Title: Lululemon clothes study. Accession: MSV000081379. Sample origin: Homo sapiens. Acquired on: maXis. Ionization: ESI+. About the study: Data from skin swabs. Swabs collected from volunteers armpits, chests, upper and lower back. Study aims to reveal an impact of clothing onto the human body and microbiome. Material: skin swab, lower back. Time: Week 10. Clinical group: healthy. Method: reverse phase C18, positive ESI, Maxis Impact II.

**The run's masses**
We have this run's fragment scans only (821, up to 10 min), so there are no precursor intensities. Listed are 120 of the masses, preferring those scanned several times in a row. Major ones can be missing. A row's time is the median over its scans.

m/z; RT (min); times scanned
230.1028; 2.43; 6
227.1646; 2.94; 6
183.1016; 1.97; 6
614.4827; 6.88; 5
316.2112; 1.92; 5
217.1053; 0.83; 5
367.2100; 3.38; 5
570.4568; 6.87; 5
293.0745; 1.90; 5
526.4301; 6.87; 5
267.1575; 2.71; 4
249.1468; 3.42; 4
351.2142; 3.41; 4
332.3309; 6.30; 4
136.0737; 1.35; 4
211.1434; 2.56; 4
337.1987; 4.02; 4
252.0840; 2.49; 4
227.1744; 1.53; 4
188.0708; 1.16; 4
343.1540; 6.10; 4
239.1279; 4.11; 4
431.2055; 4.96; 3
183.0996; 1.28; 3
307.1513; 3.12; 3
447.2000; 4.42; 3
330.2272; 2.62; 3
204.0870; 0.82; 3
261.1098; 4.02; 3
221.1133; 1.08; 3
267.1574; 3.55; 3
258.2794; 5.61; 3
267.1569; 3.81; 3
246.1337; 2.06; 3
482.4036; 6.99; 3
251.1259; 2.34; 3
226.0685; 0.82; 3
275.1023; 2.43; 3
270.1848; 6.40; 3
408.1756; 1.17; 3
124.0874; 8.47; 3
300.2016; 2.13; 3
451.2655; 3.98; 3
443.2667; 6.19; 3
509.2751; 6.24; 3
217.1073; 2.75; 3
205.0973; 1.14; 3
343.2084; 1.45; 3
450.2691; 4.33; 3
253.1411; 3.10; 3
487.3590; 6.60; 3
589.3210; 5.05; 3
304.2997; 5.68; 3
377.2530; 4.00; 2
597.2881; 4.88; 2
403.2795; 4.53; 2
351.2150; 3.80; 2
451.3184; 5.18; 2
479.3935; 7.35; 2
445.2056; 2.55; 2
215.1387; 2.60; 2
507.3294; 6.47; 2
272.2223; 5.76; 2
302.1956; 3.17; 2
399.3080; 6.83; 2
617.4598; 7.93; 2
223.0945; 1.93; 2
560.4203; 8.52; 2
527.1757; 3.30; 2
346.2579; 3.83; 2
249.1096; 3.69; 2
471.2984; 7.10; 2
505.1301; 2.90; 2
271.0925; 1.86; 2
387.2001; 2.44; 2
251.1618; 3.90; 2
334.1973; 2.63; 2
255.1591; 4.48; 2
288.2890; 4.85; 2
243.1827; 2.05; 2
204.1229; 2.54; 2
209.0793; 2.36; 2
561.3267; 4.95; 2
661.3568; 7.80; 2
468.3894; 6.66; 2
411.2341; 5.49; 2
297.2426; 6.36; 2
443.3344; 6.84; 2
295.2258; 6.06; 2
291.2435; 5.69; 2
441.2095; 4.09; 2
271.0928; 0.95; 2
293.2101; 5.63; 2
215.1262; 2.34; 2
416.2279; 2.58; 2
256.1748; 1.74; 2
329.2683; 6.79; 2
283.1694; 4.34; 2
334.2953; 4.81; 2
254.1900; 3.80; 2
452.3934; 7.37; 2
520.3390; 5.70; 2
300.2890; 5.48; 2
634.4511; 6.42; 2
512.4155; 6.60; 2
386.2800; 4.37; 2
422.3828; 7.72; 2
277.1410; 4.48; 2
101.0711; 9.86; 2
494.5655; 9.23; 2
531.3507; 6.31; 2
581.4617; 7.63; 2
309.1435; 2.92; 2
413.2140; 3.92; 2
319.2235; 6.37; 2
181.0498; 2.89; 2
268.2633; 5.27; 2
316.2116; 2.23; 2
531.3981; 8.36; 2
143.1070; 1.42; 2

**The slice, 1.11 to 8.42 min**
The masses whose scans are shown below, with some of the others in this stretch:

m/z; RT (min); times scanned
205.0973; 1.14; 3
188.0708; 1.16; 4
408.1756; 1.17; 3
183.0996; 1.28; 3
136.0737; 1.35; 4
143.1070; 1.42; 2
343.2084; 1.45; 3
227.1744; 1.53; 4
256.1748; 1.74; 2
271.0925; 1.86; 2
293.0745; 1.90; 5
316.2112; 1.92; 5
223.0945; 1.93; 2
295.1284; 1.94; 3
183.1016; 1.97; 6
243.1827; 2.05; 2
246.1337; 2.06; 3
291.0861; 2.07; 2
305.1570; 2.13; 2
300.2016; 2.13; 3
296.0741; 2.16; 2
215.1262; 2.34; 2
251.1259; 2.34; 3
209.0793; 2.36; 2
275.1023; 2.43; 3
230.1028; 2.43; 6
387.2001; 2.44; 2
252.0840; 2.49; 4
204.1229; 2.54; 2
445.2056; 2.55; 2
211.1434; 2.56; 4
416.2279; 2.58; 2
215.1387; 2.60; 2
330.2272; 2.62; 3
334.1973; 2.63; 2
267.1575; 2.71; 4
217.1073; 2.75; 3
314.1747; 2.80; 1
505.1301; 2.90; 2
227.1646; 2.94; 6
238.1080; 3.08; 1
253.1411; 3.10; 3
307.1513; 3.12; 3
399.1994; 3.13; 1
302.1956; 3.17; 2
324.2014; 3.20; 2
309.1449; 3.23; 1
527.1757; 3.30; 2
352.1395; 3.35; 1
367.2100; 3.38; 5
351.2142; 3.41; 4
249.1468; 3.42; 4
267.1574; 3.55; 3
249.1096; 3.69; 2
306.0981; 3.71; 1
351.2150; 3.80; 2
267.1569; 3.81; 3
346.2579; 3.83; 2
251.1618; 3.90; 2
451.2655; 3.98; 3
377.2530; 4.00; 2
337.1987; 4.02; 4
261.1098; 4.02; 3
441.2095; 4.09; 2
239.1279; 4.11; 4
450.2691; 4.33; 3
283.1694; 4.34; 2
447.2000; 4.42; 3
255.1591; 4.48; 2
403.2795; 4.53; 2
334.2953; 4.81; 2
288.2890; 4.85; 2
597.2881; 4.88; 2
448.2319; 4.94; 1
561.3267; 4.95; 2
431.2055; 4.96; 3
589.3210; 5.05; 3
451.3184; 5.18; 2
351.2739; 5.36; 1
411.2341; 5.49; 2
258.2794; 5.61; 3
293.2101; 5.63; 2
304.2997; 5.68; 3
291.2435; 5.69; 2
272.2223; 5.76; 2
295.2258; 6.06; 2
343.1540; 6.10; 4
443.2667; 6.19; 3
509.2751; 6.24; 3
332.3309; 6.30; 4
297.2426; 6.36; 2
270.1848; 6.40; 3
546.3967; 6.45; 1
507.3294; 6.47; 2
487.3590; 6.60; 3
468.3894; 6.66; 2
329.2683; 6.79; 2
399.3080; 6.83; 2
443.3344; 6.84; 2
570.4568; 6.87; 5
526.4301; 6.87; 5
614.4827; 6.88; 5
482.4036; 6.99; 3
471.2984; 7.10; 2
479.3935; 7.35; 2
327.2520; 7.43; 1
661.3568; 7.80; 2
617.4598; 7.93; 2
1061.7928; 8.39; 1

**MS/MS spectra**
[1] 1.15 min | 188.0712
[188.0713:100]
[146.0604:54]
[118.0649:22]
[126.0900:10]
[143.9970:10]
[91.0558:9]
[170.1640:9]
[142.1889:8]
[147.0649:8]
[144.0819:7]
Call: Composition C11H10NO2+; not identified further.
Fragment ions:
- m/z 91.0558 C7H7+ (loss of C4H3NO2)
- m/z 118.0649 C8H8N+ (loss of C3H2O2)
- m/z 144.0819 C10H10N+ (loss of CO2)
- m/z 146.0604 C9H8NO+ (loss of C2H2O)
- m/z 188.0713 C11H10NO2+ (precursor)

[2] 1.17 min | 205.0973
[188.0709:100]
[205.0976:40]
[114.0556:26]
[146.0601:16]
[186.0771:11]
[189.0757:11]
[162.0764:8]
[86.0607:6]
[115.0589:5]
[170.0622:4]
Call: Level 3: C11H12N2O2 | [M+H]+ | Tryptophan or isomer | NC(Cc1c[nH]c2ccccc12)C(=O)O The spectrum does not separate it from O=C(O)CNCc1c[nH]c2ccccc12.
Fragment ions:
- m/z 146.0601 C9H8NO+ (loss of C2H5NO)
- m/z 188.0709 C11H10NO2+ (loss of NH3)
- m/z 205.0976 C11H13N2O2+ (precursor)

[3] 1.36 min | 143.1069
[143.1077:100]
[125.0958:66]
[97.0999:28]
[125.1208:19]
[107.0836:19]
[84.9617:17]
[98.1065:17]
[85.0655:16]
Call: Ion C8H15O2+, likely [M+H]+ of C8H14O2; structure open. Likely class: Lactones.
Chance of each structure for C8H14O2 [M+H]+:
- CCCC1CCCC(=O)O1 0.23
- gamma-Octanolactone, CCCCC1CCC(=O)O1 0.12
- something else 0.65
Fragment ions:
- m/z 85.0655 C5H9O+ (loss of C3H6O)
- m/z 97.0999 C7H13+ (loss of CH2O2)
- m/z 125.0958 C8H13O+ (loss of H2O)
- m/z 143.1077 C8H15O2+ (precursor)

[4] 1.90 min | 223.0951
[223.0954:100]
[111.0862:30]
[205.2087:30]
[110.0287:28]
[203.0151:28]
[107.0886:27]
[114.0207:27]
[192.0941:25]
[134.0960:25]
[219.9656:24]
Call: Best ion formula, uncertain: C10H16NaO4+. A better scan would help confirm this. Much of the strong signal is not assigned to this ion.

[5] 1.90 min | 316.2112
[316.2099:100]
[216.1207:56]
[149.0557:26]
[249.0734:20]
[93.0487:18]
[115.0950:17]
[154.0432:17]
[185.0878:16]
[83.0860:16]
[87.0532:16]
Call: Best ion formula, uncertain: C16H30NO5+. A better scan would help confirm this.

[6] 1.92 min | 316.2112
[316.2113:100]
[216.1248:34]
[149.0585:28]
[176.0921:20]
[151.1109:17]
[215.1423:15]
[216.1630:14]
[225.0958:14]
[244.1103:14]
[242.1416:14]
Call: Best ion formula, uncertain: C16H30NO5+. A better scan would help confirm this.

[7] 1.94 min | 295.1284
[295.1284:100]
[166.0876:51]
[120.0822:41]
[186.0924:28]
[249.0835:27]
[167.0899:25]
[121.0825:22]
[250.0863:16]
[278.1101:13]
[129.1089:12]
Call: Composition C14H19N2O5+; not identified further. A better scan would help confirm this.

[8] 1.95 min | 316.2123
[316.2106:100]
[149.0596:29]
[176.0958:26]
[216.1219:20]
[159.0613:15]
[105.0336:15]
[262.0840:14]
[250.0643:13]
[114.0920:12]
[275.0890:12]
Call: Best ion formula, uncertain: C16H30NO5+. A better scan would help confirm this.

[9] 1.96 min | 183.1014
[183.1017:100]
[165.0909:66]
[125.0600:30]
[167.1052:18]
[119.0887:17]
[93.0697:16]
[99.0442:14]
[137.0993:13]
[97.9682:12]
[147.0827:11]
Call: Ion C10H15O3+, likely [M+H]+ of C10H14O3; structure open.
Fragment ions:
- m/z 93.0697 C7H9+ (loss of C3H6O3)
- m/z 99.0442 C5H7O2+ (loss of C5H8O)
- m/z 125.0600 C7H9O2+ (loss of C3H6O)
- m/z 165.0909 C10H13O2+ (loss of H2O)
- m/z 183.1017 C10H15O3+ (precursor)

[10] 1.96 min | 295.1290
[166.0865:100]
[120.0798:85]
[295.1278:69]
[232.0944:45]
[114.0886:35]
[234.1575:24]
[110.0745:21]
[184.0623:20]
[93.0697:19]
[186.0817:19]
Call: Tentatively Glutamylphenylalanine, NC(CCC(=O)NC(Cc1ccccc1)C(=O)O)C(=O)O (C14H18N2O5, [M+H]+). Likely class: Carboxylic acids and derivatives.
Chance of each structure for C14H18N2O5 [M+H]+:
- Glutamylphenylalanine, NC(CCC(=O)NC(Cc1ccccc1)C(=O)O)C(=O)O 0.62
- something else 0.38
Fragment ions:
- m/z 93.0697 C7H9+
- m/z 120.0798 C8H10N+ (loss of C6H9NO5)
- m/z 166.0865 C9H12NO2+ (loss of C5H7NO3)
- m/z 184.0623 C8H10NO4+ (loss of C6H9NO)
- m/z 232.0944 C13H14NO3+ (loss of CH5NO2)
- m/z 295.1278 C14H19N2O5+ (precursor)

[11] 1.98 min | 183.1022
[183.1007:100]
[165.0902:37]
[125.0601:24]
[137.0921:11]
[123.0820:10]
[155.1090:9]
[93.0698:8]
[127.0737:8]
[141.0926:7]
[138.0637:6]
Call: Ion C10H15O3+, likely [M+H]+ of C10H14O3; structure open.

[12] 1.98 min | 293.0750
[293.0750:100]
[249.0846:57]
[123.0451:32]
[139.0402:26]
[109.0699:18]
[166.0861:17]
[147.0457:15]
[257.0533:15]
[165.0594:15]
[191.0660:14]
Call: Losses from the precursor: 2 H2O to 257.0533, CO2 to 249.0846. Candidate ion formulas, none certain: C13H13N2O6+, score 0.10.

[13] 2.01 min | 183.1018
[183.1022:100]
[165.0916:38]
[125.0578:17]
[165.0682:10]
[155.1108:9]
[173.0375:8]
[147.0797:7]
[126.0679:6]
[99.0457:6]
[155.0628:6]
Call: Ion C10H15O3+, likely [M+H]+ of C10H14O3; structure open.

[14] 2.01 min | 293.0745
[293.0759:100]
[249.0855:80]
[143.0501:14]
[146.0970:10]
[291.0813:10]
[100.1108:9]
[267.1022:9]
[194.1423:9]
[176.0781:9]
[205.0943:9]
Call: Losses from the precursor: CO2 to 249.0855.

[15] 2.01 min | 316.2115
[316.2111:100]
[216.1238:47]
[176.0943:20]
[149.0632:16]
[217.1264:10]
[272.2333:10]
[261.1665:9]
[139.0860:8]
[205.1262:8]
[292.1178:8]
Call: Best ion formula, uncertain: C16H30NO5+. A better scan would help confirm this.

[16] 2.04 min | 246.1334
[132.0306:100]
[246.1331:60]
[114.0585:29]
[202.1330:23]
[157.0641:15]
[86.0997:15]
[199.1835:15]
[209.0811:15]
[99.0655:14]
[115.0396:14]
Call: Best ion formula, uncertain: C11H20NO5+. A better scan would help confirm this.
Fragment ions:
- m/z 115.0396 C5H7O3+ (loss of C6H13NO2)
- m/z 132.0306 C4H6NO4+ (loss of C7H14O)
- m/z 157.0641 C11H9O+
- m/z 246.1331 C11H20NO5+ (precursor)

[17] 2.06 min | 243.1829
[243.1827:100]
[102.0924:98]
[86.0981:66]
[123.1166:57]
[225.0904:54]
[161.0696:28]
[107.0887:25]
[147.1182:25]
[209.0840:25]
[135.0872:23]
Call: Low-mass fragments fit 86.0981 C5H12N+. Possible markers: 86.0981 (leucine or isoleucine immonium).

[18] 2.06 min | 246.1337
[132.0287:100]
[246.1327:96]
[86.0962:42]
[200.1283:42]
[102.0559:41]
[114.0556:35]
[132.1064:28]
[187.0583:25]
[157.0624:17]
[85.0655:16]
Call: Best ion formula, uncertain: C11H20NO5+.
Chance of each structure for C11H19NO5 [M+H]+:
- 2-(4-carboxybutanoylamino)-4-methylpentanoic acid, CC(C)CC(NC(=O)CCCC(=O)O)C(=O)O 0.13
- something else 0.87
Fragment ions:
- m/z 85.0655 C5H9O+ (loss of C6H11NO4)
- m/z 86.0962 C5H12N+ (loss of C6H8O5)
- m/z 102.0559 C4H8NO2+ (loss of C7H12O3)
- m/z 114.0556 C5H8NO2+ (loss of C6H12O3)
- m/z 132.0287 C4H6NO4+ (loss of C7H14O)
- m/z 187.0583 C8H11O5+ (loss of C3H9N)
- m/z 200.1283 C10H18NO3+ (loss of CH2O2)
- m/z 246.1327 C11H20NO5+ (precursor)

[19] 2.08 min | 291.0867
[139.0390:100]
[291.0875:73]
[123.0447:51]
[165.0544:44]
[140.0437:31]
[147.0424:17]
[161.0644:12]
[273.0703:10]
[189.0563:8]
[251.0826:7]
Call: Ion C15H15O6+, likely [M+H]+ of C15H14O6; structure open. Likely class: Flavonoids.
Chance of each structure for C15H14O6 [M+H]+:
- epicatechin, Oc1cc(O)c2c(c1)OC(c1ccc(O)c(O)c1)C(O)C2 0.24
- 2-(2,3-dihydroxyphenyl)-3,4-dihydro-2H-chromene-3,5,7-triol, Oc1cc(O)c2c(c1)OC(c1cccc(O)c1O)C(O)C2 0.06
- something else 0.70
Fragment ions:
- m/z 123.0447 C7H7O2+ (loss of C8H8O4)
- m/z 139.0390 C7H7O3+ (loss of C8H8O3)
- m/z 147.0424 C9H7O2+ (loss of C6H8O4)
- m/z 165.0544 C9H9O3+ (loss of C6H6O3)
- m/z 189.0563 C11H9O3+ (loss of C4H6O3)
- m/z 291.0875 C15H15O6+ (precursor)

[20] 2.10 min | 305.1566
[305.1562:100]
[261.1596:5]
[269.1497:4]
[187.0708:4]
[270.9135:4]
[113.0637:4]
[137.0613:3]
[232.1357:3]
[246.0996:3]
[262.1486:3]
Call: Composition C12H26NaO7+; not identified further. This ion alone may not settle the call.

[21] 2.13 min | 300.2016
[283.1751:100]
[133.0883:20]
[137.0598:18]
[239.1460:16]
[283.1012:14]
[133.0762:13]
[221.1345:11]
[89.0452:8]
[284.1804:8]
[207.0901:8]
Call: Likely Hexaethylene glycol, OCCOCCOCCOCCOCCOCCO (C12H26O7, [M+NH4]+). A better scan would help confirm this.
Chance of each structure for C12H26O7 [M+NH4]+:
- Hexaethylene glycol, OCCOCCOCCOCCOCCOCCO 0.86
- something else 0.14
Fragment ions:
- m/z 137.0598 C8H9O2+
- m/z 283.1751 C12H27O7+ (loss of NH3)

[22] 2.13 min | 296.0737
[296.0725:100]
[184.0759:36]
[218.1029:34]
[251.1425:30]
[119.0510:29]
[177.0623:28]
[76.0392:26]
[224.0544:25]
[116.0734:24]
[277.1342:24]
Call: Low-mass fragments fit 76.0392 C2H6NO2+.

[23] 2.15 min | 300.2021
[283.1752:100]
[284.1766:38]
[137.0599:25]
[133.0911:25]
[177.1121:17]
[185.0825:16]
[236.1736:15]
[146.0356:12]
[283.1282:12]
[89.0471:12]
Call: Composition C12H30NO7+; not identified further. A better scan would help confirm this.

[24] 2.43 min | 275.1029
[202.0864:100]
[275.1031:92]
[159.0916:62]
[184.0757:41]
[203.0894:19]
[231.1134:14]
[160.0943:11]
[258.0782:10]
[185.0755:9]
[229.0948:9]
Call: Formula C14H14N2O4 ([M+H]+), rings plus double bonds: 9. No structure assigned.
Fragment ions:
- m/z 159.0916 C10H11N2+ (loss of C4H4O4)
- m/z 184.0757 C12H10NO+ (loss of C2H5NO3)
- m/z 202.0864 C12H12NO2+ (loss of C2H3NO2)
- m/z 229.0948 C13H13N2O2+ (loss of CH2O2)
- m/z 231.1134 C13H15N2O2+ (loss of CO2)
- m/z 258.0782 C14H12NO4+ (loss of NH3)
- m/z 275.1031 C14H15N2O4+ (precursor)

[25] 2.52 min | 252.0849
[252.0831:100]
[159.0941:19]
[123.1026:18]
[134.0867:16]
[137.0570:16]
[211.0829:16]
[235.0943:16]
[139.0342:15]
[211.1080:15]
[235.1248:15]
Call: Best ion formula, uncertain: C10H15NNaO5+. This ion alone may not settle the call. Much of the strong signal is not assigned to this ion.

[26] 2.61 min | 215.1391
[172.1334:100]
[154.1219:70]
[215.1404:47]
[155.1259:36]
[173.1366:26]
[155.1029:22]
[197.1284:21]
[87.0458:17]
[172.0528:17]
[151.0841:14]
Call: Ion C10H19N2O3+, likely [M+H]+ of C10H18N2O3; structure open.
Chance of each structure for C10H18N2O3 [M+H]+:
- Dethiobiotin, CC1NC(=O)NC1CCCCCC(=O)O 0.36
- 2-[1-[(carbamoylamino)methyl]cyclohexyl]acetic acid, NC(=O)NCC1(CC(=O)O)CCCCC1 0.16
- something else 0.48
Fragment ions:
- m/z 87.0458 C4H7O2+ (loss of C6H12N2O)
- m/z 154.1219 C9H16NO+ (loss of CH3NO2)
- m/z 172.1334 C9H18NO2+ (loss of HNCO)
- m/z 197.1284 C10H17N2O2+ (loss of H2O)
- m/z 215.1404 C10H19N2O3+ (precursor)

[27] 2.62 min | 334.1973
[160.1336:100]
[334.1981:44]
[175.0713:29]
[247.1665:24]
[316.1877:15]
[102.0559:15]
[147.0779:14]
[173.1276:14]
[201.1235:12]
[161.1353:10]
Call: Ion C14H28N3O6+, likely [M+H]+ of C14H27N3O6; structure open. Likely class: Polypeptides.
Chance of each structure for C14H27N3O6 [M+H]+:
- CCOC(=O)C(CC(C)C)NC(=O)C(CO)NC(=O)C(N)CO (in silico) 0.12
- something else 0.88
Fragment ions:
- m/z 102.0559 C4H8NO2+
- m/z 147.0779 C5H11N2O3+ (loss of C9H17NO3)
- m/z 160.1336 C8H18NO2+ (loss of C6H10N2O4)
- m/z 173.1276 C8H17N2O2+ (loss of C6H11NO4)
- m/z 175.0713 C6H11N2O4+ (loss of C8H17NO2)
- m/z 201.1235 C9H17N2O3+ (loss of C5H11NO3)
- m/z 247.1665 C11H23N2O4+ (loss of C3H5NO2)
- m/z 316.1877 C14H26N3O5+ (loss of H2O)
- m/z 334.1981 C14H28N3O6+ (precursor)

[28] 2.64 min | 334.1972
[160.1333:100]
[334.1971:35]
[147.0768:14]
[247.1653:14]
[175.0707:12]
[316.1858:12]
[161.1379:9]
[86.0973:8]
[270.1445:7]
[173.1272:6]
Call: Ion C14H28N3O6+, likely [M+H]+ of C14H27N3O6; structure open.
Chance of each structure for C14H27N3O6 [M+H]+:
- CCOC(=O)C(CC(C)C)NC(=O)C(CO)NC(=O)C(N)CO (in silico) 0.12
- something else 0.88
Fragment ions:
- m/z 86.0973 C5H12N+
- m/z 147.0768 C5H11N2O3+ (loss of C9H17NO3)
- m/z 160.1333 C8H18NO2+ (loss of C6H10N2O4)
- m/z 173.1272 C8H17N2O2+ (loss of C6H11NO4)
- m/z 175.0707 C6H11N2O4+ (loss of C8H17NO2)
- m/z 247.1653 C11H23N2O4+ (loss of C3H5NO2)
- m/z 270.1445 C12H20N3O4+
- m/z 316.1858 C14H26N3O5+ (loss of H2O)
- m/z 334.1971 C14H28N3O6+ (precursor)

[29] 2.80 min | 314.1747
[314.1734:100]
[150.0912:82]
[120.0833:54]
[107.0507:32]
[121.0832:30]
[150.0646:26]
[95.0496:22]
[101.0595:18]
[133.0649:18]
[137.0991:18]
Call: Best ion formula, uncertain: C19H24NO3+. Much of the strong signal is not assigned to this ion.

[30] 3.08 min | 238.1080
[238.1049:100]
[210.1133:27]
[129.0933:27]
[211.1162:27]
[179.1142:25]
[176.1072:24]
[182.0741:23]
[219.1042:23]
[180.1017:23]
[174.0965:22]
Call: Best ion formula, uncertain: C12H16NO4+. A better scan would help confirm this. Much of the strong signal is not assigned to this ion.

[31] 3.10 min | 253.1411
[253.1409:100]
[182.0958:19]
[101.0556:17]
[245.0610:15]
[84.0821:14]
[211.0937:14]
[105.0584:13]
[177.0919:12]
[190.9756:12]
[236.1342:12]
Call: Losses from the precursor: C3H6 to 211.0937. Low-mass fragments fit 84.0821 C5H10N+. Possible markers: 84.0821 (lysine or pipecolate immonium).

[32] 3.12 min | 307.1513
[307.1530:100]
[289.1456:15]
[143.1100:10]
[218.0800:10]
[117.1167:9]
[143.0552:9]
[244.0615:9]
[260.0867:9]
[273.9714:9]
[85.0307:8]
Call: Best ion formula, uncertain: C17H23O5+. A better scan would help confirm this.

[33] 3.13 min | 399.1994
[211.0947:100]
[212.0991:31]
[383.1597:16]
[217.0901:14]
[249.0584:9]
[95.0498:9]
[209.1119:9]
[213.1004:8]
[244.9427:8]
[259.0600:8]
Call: Composition C18H32NaO8+; not identified further. This ion alone may not settle the call.
Fragment ions:
- m/z 95.0498 C6H7O+

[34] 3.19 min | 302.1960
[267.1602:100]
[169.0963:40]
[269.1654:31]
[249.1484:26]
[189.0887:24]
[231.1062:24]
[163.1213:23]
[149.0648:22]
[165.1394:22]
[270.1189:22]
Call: Composition C15H28NO5+; not identified further. A better scan would help confirm this. Much of the strong signal is not assigned to this ion.

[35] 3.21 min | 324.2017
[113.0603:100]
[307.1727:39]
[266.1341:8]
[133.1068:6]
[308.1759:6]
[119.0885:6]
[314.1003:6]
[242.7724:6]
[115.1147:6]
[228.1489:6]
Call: Candidate ion formulas, none certain: C14H30NO7+, score 0.73. Top candidate: [M+NH4]+ of C14H26O7. Assuming C14H30NO7+: peaks explained: 307.1727 C14H27O7+, 113.0603 C6H9O2+.

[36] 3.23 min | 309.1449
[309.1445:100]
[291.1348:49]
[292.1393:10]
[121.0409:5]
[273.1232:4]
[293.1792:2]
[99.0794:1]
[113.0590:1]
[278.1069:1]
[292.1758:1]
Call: Ion C15H21N2O5+, likely [M+H]+ of C15H20N2O5; structure open.
Fragment ions:
- m/z 121.0409 C6H5N2O+ (loss of C9H16O4)
- m/z 273.1232 C15H17N2O3+ (loss of 2 H2O)
- m/z 291.1348 C15H19N2O4+ (loss of H2O)
- m/z 309.1445 C15H21N2O5+ (precursor)

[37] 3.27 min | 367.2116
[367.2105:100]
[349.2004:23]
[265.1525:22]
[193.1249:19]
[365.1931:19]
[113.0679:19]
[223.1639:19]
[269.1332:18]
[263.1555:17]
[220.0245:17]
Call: Best ion formula, uncertain: C18H32NaO6+. This ion alone may not settle the call. Much of the strong signal is not assigned to this ion.

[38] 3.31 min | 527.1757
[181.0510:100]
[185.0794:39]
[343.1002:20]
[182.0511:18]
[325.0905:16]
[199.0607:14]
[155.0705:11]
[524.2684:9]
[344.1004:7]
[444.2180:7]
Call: Ion C24H31O13+, likely [M+H]+ of C24H30O13; structure open.
Chance of each structure for C24H30O13 [M+H]+:
- COc1cc(C(=O)OCC2OC(Oc3cc(OC)c(OC)c(OC)c3)C(O)C(O)C2O)cc(OC)c1O 0.29
- COc1cc(OC)c(OC2OC(COC(=O)c3cc(OC)c(O)c(OC)c3)C(O)C(O)C2O)c(OC)c1 (in silico) 0.05
- something else 0.66
Fragment ions:
- m/z 155.0705 C8H11O3+
- m/z 181.0510 C9H9O4+
- m/z 185.0794 C9H13O4+
- m/z 199.0607 C9H11O5+
- m/z 325.0905 C15H17O8+
- m/z 343.1002 C15H19O9+ (loss of C9H12O4)

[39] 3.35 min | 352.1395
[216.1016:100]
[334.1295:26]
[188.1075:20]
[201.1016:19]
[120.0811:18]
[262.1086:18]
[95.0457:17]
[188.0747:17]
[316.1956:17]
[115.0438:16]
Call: Losses from the precursor: H2O to 334.1295.

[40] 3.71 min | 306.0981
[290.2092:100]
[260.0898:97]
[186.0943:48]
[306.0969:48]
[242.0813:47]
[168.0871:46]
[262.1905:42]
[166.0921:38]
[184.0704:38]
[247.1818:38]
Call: Losses from the precursor: CH2O2 + H2O to 242.0813.

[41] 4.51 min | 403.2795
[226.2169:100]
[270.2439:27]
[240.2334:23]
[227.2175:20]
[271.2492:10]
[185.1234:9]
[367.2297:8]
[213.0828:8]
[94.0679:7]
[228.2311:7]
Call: Best ion formula, uncertain: C20H39N2O6+.
Chance of each structure for C20H38N2O6 [M+H]+:
- CCCCCCCCCCCC(=O)NCCN(CCOCC(=O)O)CC(=O)O 0.39
- CCCCCCCCCCCC(=O)N(CCO)CCN(CC(=O)O)CC(=O)O 0.04
- something else 0.57
Fragment ions:
- m/z 226.2169 C14H28NO+ (loss of C6H11NO5)
- m/z 228.2311 C14H30NO+ (loss of C6H9NO5)
- m/z 240.2334 C15H30NO+ (loss of C5H9NO5)
- m/z 270.2439 C16H32NO2+ (loss of C4H7NO4)

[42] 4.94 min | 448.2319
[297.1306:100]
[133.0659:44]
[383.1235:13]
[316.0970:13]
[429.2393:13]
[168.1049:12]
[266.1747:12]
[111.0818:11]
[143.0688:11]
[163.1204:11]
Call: Composition C24H34NO7+; not identified further. This ion alone may not settle the call.
Fragment ions:
- m/z 111.0818 C7H11O+
- m/z 133.0659 C9H9O+
- m/z 143.0688 C7H11O3+
- m/z 266.1747 C15H24NO3+ (loss of C9H10O4)
- m/z 297.1306 C15H21O6+ (loss of C9H13NO)

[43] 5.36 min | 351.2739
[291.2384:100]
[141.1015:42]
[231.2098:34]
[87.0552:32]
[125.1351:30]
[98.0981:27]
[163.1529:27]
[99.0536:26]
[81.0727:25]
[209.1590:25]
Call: Low-mass fragments fit 98.0981 C6H12N+, 87.0552 C3H7N2O+.

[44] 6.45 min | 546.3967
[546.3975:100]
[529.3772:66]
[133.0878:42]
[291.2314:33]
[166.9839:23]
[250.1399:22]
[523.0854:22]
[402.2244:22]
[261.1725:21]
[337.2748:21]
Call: Candidate ion formulas, none certain: C29H56NO8+, score 0.17.

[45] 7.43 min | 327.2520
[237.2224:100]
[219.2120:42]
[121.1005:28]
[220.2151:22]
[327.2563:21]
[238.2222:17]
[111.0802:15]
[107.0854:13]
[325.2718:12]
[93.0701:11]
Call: Composition C19H35O4+; not identified further.
Fragment ions:
- m/z 93.0701 C7H9+
- m/z 107.0854 C8H11+
- m/z 111.0802 C7H11O+
- m/z 121.1005 C9H13+
- m/z 219.2120 C16H27+ (loss of C3H8O4)
- m/z 237.2224 C16H29O+ (loss of C3H6O3)
- m/z 327.2563 C19H35O4+ (precursor)

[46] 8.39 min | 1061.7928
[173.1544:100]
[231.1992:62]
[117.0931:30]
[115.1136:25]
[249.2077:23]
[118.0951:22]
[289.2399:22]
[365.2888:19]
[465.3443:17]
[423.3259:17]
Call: Low-mass fragments fit 115.1136 C7H15O+.

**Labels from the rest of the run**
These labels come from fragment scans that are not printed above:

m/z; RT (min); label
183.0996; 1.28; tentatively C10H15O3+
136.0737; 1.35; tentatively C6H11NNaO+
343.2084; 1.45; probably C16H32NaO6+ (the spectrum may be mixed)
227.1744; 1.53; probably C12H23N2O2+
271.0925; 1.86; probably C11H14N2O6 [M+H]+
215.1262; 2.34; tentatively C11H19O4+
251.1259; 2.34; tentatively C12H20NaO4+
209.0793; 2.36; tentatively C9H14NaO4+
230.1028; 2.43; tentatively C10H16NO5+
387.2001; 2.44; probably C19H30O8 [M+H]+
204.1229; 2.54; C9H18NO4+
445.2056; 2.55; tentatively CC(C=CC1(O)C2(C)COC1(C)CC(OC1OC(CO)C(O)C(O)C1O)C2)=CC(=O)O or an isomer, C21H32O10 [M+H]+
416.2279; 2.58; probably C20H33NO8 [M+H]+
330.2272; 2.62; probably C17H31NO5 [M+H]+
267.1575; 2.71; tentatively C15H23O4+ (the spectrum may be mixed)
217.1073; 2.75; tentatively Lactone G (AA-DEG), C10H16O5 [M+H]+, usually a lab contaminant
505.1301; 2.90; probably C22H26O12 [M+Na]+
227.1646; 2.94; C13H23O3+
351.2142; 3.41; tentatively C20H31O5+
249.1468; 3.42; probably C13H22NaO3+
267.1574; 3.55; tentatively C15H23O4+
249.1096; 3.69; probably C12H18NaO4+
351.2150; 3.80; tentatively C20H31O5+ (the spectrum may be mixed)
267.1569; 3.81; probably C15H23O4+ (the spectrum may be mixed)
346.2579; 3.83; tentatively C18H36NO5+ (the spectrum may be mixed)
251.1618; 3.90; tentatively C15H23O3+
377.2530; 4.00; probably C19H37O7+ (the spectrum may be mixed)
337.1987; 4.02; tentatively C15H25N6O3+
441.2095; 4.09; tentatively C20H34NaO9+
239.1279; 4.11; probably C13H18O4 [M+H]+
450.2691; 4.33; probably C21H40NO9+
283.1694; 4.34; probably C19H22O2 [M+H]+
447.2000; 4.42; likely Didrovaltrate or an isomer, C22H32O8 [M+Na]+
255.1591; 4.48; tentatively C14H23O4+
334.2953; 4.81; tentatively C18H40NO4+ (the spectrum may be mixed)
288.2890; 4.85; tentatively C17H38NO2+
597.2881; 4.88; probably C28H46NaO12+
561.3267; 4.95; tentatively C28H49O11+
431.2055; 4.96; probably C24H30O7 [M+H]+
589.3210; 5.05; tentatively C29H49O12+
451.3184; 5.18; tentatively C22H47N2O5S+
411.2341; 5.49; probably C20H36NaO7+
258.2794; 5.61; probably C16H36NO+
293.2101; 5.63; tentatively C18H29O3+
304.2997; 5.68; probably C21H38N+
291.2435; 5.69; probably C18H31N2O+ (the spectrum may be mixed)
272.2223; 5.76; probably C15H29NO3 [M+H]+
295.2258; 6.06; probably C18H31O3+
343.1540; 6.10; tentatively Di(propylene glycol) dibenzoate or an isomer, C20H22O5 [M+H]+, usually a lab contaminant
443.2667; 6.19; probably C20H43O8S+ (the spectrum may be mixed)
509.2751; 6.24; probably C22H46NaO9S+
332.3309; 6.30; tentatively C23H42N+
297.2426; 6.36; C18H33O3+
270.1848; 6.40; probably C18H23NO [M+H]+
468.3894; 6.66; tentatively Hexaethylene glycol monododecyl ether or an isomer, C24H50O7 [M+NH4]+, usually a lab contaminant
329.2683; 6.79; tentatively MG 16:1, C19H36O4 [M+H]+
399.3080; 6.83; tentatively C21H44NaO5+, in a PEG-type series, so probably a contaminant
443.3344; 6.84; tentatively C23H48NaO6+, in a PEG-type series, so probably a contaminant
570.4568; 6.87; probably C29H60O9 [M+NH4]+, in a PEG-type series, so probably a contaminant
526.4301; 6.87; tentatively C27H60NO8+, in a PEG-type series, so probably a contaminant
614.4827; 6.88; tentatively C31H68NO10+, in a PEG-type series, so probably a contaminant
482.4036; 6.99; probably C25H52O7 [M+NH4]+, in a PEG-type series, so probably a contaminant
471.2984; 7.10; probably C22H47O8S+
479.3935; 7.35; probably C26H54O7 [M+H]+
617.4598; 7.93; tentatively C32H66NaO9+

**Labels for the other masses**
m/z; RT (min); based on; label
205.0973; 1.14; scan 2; tentatively Tryptophan or an isomer, C11H12N2O2 [M+H]+
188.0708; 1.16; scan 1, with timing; probably [M+H-NH3]+ of the molecule that gives 205.0973 (tentatively Tryptophan or an isomer)
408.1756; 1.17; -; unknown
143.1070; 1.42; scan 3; probably C8H14O2 [M+H]+
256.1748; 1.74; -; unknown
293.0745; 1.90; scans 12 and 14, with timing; probably [M+Na]+ of the molecule that gives 271.0925 (C11H14N2O6)
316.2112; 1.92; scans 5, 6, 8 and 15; tentatively C16H30NO5+
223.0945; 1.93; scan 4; tentatively C10H16NaO4+ (the spectrum may be mixed)
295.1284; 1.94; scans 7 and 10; tentatively Glutamylphenylalanine, C14H18N2O5 [M+H]+
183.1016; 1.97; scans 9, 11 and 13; probably C10H14O3 [M+H]+
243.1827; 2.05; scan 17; unknown
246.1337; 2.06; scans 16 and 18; tentatively C11H20NO5+
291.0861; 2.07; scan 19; probably C15H14O6 [M+H]+
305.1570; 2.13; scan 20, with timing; probably [M+Na]+ of the molecule that gives 300.2016 (likely Hexaethylene glycol), usually a lab contaminant
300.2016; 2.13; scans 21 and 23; likely Hexaethylene glycol, C12H26O7 [M+NH4]+, usually a lab contaminant
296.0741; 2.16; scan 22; unknown
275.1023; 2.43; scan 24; probably C14H14N2O4 [M+H]+
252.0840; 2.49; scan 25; tentatively C10H15NNaO5+ (the spectrum may be mixed)
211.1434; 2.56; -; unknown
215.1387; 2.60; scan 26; probably C10H18N2O3 [M+H]+
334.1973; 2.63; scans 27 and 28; probably C14H27N3O6 [M+H]+
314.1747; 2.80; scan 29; tentatively C19H24NO3+ (the spectrum may be mixed)
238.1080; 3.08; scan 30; tentatively C12H16NO4+ (the spectrum may be mixed)
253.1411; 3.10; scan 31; unknown
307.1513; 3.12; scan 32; tentatively C17H23O5+
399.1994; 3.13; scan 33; probably C18H32NaO8+
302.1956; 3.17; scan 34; probably C15H28NO5+ (the spectrum may be mixed)
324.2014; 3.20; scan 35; unknown
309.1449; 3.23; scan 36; probably C15H20N2O5 [M+H]+
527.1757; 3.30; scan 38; probably C24H30O13 [M+H]+
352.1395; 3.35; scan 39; unknown
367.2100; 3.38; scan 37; tentatively C18H32NaO6+ (the spectrum may be mixed)
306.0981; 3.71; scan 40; unknown
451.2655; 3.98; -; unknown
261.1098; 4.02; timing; probably [M+Na]+ of the molecule that gives 239.1279 (C13H18O4)
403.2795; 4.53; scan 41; tentatively C20H39N2O6+
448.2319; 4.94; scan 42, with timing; probably [M+NH4]+ of the molecule that gives 431.2055 (C24H30O7)
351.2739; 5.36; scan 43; unknown
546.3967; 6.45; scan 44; unknown
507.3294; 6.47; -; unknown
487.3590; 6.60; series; probably a PEG-type polymer or detergent, one of a series 44.026 Da apart in neutral mass
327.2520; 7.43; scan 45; C19H35O4+
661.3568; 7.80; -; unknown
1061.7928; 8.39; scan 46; unknown

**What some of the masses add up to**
- At 1.14 min, 2 masses probably come from one molecule, tentatively Tryptophan or an isomer (C11H12N2O2): 205.0973 [M+H]+ and 188.0708 [M+H-NH3]+.
- At 1.86 min, 2 masses probably come from one molecule, C11H14N2O6: 271.0925 [M+H]+ and 293.0745 [M+Na]+.
- At 2.13 min, 2 masses probably come from one molecule, likely Hexaethylene glycol (C12H26O7), usually a lab contaminant: 300.2016 [M+NH4]+ and 305.1570 [M+Na]+.
- At 4.11 min, 2 masses probably come from one molecule, C13H18O4: 239.1279 [M+H]+ and 261.1098 [M+Na]+.
- At 4.96 min, 2 masses probably come from one molecule, C24H30O7: 431.2055 [M+H]+ and 448.2319 [M+NH4]+.